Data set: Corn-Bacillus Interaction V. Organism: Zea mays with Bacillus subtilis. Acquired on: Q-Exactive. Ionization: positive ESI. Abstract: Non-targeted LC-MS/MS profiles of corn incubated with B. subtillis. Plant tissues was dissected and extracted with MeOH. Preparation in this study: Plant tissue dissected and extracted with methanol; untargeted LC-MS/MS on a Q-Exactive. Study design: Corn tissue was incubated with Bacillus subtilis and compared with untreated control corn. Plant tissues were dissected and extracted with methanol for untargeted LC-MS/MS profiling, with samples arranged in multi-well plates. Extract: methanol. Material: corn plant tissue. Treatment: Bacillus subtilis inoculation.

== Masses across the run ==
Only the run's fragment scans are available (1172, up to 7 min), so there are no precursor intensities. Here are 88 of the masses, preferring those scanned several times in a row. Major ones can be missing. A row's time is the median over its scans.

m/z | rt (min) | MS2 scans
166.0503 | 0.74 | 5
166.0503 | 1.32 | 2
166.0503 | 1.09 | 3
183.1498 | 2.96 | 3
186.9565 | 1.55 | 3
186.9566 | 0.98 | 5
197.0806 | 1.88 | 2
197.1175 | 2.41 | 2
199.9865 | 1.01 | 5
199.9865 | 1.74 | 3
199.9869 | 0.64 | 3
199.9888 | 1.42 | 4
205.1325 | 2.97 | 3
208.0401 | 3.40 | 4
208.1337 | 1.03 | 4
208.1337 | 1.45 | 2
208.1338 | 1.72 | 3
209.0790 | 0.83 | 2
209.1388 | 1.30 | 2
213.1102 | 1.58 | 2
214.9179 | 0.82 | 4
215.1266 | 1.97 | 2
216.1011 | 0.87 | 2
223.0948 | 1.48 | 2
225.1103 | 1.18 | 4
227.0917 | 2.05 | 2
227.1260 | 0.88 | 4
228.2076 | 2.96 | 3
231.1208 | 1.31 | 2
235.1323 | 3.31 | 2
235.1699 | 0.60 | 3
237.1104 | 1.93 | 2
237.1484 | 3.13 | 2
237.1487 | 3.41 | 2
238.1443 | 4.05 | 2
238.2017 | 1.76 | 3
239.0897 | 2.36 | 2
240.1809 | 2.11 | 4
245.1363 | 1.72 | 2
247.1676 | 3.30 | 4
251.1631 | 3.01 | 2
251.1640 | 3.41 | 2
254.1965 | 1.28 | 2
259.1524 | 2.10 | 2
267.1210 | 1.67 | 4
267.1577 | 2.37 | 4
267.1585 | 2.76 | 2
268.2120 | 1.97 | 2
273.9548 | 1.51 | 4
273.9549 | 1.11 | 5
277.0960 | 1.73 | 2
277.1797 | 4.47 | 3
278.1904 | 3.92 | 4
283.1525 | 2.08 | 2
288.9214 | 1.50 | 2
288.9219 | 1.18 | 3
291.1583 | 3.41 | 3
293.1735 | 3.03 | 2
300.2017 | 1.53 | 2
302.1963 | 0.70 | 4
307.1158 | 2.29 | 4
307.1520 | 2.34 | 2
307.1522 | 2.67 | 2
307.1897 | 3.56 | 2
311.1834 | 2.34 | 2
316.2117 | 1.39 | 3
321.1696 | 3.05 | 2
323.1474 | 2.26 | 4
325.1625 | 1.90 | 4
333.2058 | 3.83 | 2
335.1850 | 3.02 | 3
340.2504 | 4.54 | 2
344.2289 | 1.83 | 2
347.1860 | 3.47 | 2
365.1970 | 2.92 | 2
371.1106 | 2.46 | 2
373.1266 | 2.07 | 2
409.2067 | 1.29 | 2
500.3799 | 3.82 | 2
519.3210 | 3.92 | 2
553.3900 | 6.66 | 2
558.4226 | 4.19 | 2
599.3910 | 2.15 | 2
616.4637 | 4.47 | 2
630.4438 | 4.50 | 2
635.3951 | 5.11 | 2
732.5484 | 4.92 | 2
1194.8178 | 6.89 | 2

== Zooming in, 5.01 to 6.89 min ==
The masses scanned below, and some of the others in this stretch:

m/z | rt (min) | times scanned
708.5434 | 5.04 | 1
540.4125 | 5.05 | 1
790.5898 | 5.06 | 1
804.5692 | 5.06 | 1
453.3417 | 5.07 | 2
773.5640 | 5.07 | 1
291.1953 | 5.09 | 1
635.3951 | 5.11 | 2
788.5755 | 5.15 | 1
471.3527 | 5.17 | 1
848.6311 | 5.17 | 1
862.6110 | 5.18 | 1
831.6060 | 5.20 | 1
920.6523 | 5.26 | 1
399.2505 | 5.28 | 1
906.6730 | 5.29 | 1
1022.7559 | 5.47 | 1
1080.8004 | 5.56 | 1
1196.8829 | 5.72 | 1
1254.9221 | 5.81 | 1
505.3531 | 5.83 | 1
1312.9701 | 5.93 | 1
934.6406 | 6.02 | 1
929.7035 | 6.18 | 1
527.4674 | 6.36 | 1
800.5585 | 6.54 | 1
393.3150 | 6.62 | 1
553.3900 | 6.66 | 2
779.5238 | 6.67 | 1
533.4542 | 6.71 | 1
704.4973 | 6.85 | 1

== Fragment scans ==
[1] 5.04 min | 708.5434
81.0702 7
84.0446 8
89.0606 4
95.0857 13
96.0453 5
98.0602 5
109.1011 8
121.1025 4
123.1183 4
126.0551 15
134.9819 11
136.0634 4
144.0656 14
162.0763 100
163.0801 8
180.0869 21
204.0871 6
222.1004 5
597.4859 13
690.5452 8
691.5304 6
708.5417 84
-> Likely Bacteriohopanetetrol carbapseudopentose ether, CC(CCC(O)C(O)C(O)COC1C(N)C(O)C(O)C1(O)CO)C1CCC2(C)C1CCC1(C)C2CCC2C3(C)CCCC(C)(C)C3CCC21C or a close isomer (C41H73NO8, [M+H]+). Confidence 0.79. Class: Prenol lipids.
Annotated peaks: m/z 708.5417 C41H74NO8+ (precursor); m/z 597.4859 C39H65O4+; m/z 204.0871 C8H14NO5+; m/z 180.0869 C6H14NO5+; m/z 162.0763 C6H12NO4+; m/z 144.0656 C6H10NO3+; m/z 126.0551 C6H8NO2+; m/z 109.1011 C8H13+; m/z 98.0602 C5H8NO+; m/z 96.0453 C5H6NO+; m/z 95.0857 C7H11+; m/z 84.0446 C4H6NO+; m/z 81.0702 C6H9+
Candidates for C41H73NO8 [M+H]+, with the chance of each: Bacteriohopanetetrol carbapseudopentose ether, CC(CCC(O)C(O)C(O)COC1C(N)C(O)C(O)C1(O)CO)C1CCC2(C)C1CCC1(C)C2CCC2C3(C)CCCC(C)(C)C3CCC21C, p=0.36; Bacteriohopanetetrol glucosamine, CC(CCC(O)C(O)C(O)COC1OC(CO)C(O)C(O)C1N)C1CCC2(C)C1CCC1(C)C2CCC2C3(C)CCCC(C)(C)C3CCC21C, p=0.05; CC(CCC(O)C(O)C(O)COC1OC(CN)C(O)C(O)C1O)C1CCC2(C)C1CCC1(C)C2CCC2C3(C)CCCC(C)(C)C3CCC21C, p=0.03; something else, p=0.56

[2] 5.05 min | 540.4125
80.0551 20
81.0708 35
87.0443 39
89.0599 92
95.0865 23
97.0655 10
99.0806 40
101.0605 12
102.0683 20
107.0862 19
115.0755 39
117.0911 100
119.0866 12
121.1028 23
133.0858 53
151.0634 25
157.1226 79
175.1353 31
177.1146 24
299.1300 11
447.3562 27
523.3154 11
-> Ion formula C27H58NO9+; adduct and structure open. This scan alone may not settle the call. Confidence 0.95.
Annotated peaks: m/z 177.1146 C11H15NO+•; m/z 175.1353 C12H17N+•; m/z 157.1226 C9H17O2+; m/z 151.0634 C8H9NO2+•; m/z 133.0858 C6H13O3+; m/z 119.0866 C9H11+; m/z 117.0911 C6H13O2+; m/z 115.0755 C6H11O2+; m/z 107.0862 C8H11+; m/z 101.0605 C5H9O2+; m/z 99.0806 C6H11O+; m/z 97.0655 C6H9O+; m/z 95.0865 C7H11+; m/z 89.0599 C4H9O2+; m/z 87.0443 C4H7O2+; m/z 81.0708 C6H9+

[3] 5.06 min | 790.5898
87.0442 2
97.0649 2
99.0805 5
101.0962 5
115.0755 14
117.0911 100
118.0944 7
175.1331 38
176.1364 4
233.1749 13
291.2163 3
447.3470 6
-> Likely CC(O)COC(C)COC(C)COC(C)COC(C)COC(C)COC(C)COC(C)COC(C)COC(C)COC(C)COC(C)COC(C)CO (C39H80O14, [M+NH4]+). Confidence 0.76.
Annotated peaks: m/z 233.1749 C12H25O4+; m/z 175.1331 C9H19O3+; m/z 117.0911 C6H13O2+; m/z 115.0755 C6H11O2+; m/z 101.0962 C6H13O+; m/z 99.0805 C6H11O+
Candidates for C39H80O14 [M+NH4]+, with the chance of each: CC(O)COC(C)COC(C)COC(C)COC(C)COC(C)COC(C)COC(C)COC(C)COC(C)COC(C)COC(C)COC(C)CO, p=0.76; something else, p=0.24

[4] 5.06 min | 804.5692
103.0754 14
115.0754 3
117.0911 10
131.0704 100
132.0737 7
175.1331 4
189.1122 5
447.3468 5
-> Likely formula C39H78O15 ([M+NH4]+, ion C39H82NO15+). Confidence 0.77.
Annotated peaks: m/z 189.1122 C9H17O4+; m/z 175.1331 C9H19O3+; m/z 131.0704 C6H11O3+; m/z 117.0911 C6H13O2+; m/z 103.0754 C5H11O2+
Candidates for C39H78O15 [M+NH4]+, with the chance of each: CC(O)COC(C)COC(C)COC(C)COC(C)COC(C)COC(C)COC(C)COC(C)COC(C)COC(C)COC(C)COC(C)C(=O)O (in silico), p=0.07; CC(O)COC(C)COC(C)COC(C)COC(C)COC(C)COC(C)COC(C)COC(C)COC(C)COC(C)COC(C)COCCC(=O)O, p=0.06; something else, p=0.87

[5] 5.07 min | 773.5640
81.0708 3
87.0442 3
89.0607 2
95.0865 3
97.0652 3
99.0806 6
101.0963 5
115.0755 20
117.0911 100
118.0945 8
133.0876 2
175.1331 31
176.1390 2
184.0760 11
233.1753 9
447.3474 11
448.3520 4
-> Comes out with scan 3, and the two masses fit one molecule, C39H80O14, as [M+NH4]+ there and [M+H]+ here. [M+H]+ of C39H80O14; best candidate, uncertain: CC(O)COC(C)COC(C)COC(C)COC(C)COC(C)COC(C)COC(C)COC(C)COC(C)COC(C)COC(C)COC(C)CO. Confidence 0.65.
Annotated peaks: m/z 233.1753 C12H25O4+; m/z 175.1331 C9H19O3+; m/z 117.0911 C6H13O2+; m/z 115.0755 C6H11O2+; m/z 101.0963 C6H13O+; m/z 99.0806 C6H11O+
Candidates for C39H80O14 [M+H]+, with the chance of each: CC(O)COC(C)COC(C)COC(C)COC(C)COC(C)COC(C)COC(C)COC(C)COC(C)COC(C)COC(C)COC(C)CO, p=0.65; something else, p=0.35

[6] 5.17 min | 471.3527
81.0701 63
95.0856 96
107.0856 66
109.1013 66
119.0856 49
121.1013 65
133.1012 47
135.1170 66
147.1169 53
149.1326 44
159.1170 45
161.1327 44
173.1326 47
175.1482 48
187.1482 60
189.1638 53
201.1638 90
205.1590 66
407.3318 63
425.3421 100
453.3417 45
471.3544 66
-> Mass differences fit H2O to 453.3417. Small ions: 173.1326 C13H17+, 161.1327 C12H17+, 159.1170 C12H15+, 149.1326 C11H17+, 147.1169 C11H15+, 135.1170 C10H15+, 133.1012 C10H13+, 121.1013 C9H13+, 119.0856 C9H11+, 109.1013 C8H13+, 107.0856 C8H11+, 95.0856 C7H11+, 81.0701 C6H9+. No confident formula. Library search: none.

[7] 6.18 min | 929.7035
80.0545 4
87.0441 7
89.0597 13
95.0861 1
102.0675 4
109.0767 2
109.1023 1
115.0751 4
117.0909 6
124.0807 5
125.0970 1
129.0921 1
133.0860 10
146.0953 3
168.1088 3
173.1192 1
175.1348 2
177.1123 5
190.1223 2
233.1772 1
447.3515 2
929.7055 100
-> Ion formula probably C54H98NaO10+. This ion alone may not settle the call. Confidence 0.75.
Annotated peaks: m/z 929.7055 C54H98NaO10+ (precursor); m/z 129.0921 C7H13O2+; m/z 125.0970 C8H13O+; m/z 117.0909 C6H13O2+; m/z 115.0751 C6H11O2+; m/z 95.0861 C7H11+; m/z 87.0441 C4H7O2+

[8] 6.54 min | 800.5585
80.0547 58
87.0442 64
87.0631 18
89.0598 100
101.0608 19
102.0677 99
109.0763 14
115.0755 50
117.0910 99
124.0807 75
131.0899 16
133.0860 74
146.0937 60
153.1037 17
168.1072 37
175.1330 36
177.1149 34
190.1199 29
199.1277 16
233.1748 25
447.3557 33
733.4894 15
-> Small ions: 133.0860 C6H13O3+, 117.0910 C6H13O2+, 115.0755 C6H11O2+, 109.0763 C6H9N2+, 89.0598 C4H9O2+, 87.0442 C4H7O2+. Often a marker: 133.0860 (polyethylene glycol unit), 89.0598 (polyethylene glycol unit); isomers are possible. No confident formula. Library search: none.

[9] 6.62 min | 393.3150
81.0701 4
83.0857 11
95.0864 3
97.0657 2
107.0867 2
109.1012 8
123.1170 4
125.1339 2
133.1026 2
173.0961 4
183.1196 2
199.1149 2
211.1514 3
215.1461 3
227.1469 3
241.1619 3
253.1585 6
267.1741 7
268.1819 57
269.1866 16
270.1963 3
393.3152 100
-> [M+H]+ of C28H40O; best candidate, uncertain: Ergosta-4,6,8(14),22-tetraen-3-one, CC(C)C(C)C=CC(C)C1CCC2=C3C=CC4=CC(=O)CCC4(C)C3CCC21C. Confidence 0.52.
Annotated peaks: m/z 393.3152 C28H41O+ (precursor); m/z 268.1819 C19H24O+•; m/z 267.1741 C19H23O+ loss of C9H18; m/z 253.1585 C18H21O+ loss of C10H20; m/z 173.0961 C12H13O+; m/z 123.1170 C9H15+; m/z 109.1012 C8H13+; m/z 95.0864 C7H11+; m/z 83.0857 C6H11+; m/z 81.0701 C6H9+
Candidates for C28H40O [M+H]+, with the chance of each: Ergosta-4,6,8(14),22-tetraen-3-one, CC(C)C(C)C=CC(C)C1CCC2=C3C=CC4=CC(=O)CCC4(C)C3CCC21C, p=0.52; something else, p=0.48

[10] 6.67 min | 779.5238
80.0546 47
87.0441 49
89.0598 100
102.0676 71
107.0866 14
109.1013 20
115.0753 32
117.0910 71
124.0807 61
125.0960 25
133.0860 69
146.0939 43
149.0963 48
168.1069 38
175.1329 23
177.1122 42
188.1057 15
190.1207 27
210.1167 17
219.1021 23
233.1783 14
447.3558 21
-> Small ions: 149.0963 C10H13O+, 133.0860 C6H13O3+, 117.0910 C6H13O2+, 115.0753 C6H11O2+, 109.1013 C8H13+, 89.0598 C4H9O2+, 87.0441 C4H7O2+. Often a marker: 133.0860 (polyethylene glycol unit), 89.0598 (polyethylene glycol unit); isomers are possible. No confident formula. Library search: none.

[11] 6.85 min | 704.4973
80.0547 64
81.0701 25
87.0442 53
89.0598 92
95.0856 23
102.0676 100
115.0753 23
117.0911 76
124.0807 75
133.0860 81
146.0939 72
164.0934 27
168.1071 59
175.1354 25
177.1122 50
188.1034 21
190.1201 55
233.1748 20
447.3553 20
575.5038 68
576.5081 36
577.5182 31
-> Small ions: 133.0860 C6H13O3+, 117.0911 C6H13O2+, 95.0856 C7H11+, 89.0598 C4H9O2+, 87.0442 C4H7O2+, 81.0701 C6H9+. Often a marker: 133.0860 (polyethylene glycol unit), 89.0598 (polyethylene glycol unit); isomers are possible. No confident formula. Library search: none.

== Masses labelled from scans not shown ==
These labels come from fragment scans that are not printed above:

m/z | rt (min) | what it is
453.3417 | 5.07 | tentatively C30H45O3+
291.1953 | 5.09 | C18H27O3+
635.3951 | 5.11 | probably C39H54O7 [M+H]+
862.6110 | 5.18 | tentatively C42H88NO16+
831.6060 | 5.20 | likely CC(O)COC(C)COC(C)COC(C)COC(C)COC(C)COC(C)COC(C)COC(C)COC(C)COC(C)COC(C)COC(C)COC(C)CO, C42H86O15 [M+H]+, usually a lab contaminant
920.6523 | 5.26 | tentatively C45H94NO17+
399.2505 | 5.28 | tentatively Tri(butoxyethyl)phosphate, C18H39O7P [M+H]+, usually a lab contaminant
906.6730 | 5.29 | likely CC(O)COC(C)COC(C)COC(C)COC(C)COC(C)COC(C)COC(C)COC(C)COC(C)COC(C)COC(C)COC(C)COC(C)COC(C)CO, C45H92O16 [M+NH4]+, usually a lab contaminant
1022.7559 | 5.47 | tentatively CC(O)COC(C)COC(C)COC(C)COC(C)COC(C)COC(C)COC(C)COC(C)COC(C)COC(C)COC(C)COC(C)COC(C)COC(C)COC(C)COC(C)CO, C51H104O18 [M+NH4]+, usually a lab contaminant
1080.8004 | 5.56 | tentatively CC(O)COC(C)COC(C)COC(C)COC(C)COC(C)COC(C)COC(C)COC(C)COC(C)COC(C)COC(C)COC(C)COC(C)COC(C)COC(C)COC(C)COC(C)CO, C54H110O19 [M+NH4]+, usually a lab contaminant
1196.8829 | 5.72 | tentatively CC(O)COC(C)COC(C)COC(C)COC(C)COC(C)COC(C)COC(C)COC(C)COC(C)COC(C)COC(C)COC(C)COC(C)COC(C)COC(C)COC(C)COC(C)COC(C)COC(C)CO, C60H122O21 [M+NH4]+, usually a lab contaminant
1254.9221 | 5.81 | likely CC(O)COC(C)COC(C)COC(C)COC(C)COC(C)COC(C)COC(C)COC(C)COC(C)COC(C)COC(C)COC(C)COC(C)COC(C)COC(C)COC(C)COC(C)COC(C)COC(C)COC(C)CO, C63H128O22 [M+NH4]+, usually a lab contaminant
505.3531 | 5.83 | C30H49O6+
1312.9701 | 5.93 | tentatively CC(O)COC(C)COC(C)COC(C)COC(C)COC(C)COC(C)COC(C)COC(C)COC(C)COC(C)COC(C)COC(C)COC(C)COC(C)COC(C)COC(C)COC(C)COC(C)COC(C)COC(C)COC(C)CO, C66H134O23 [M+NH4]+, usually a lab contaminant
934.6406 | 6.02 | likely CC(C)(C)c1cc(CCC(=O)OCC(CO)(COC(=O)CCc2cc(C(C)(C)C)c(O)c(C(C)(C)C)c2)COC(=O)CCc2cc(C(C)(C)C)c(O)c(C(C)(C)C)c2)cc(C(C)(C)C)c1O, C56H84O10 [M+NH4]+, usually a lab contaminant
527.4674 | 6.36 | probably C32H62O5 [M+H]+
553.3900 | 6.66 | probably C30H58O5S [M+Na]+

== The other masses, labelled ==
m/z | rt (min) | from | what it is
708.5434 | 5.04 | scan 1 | likely Bacteriohopanetetrol carbapseudopentose ether or an isomer, C41H73NO8 [M+H]+
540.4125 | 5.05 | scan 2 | probably C27H58NO9+
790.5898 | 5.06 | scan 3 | likely CC(O)COC(C)COC(C)COC(C)COC(C)COC(C)COC(C)COC(C)COC(C)COC(C)COC(C)COC(C)COC(C)CO, C39H80O14 [M+NH4]+, usually a lab contaminant
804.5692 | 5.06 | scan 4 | probably C39H78O15 [M+NH4]+
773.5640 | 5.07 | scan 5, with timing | probably [M+H]+ of the molecule that gives 790.5898 (C39H80O14), usually a lab contaminant
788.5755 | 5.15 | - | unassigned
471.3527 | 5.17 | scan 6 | unassigned
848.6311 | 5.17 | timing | probably [M+NH4]+ of the molecule that gives 831.6060 (C42H86O15), usually a lab contaminant
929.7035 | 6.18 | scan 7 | tentatively C54H98NaO10+
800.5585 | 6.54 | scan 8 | unassigned
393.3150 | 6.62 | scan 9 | tentatively Ergosta-4,6,8(14),22-tetraen-3-one, C28H40O [M+H]+
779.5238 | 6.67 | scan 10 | unassigned
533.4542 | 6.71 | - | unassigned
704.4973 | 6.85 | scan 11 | unassigned

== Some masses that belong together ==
- At 5.06 min, 2 masses probably come from one molecule, likely CC(O)COC(C)COC(C)COC(C)COC(C)COC(C)COC(C)COC(C)COC(C)COC(C)COC(C)COC(C)COC(C)CO (C39H80O14), usually a lab contaminant: 790.5898 [M+NH4]+ and 773.5640 [M+H]+.
- At 5.20 min, 2 masses probably come from one molecule, likely CC(O)COC(C)COC(C)COC(C)COC(C)COC(C)COC(C)COC(C)COC(C)COC(C)COC(C)COC(C)COC(C)COC(C)CO (C42H86O15), usually a lab contaminant: 831.6060 [M+H]+ and 848.6311 [M+NH4]+.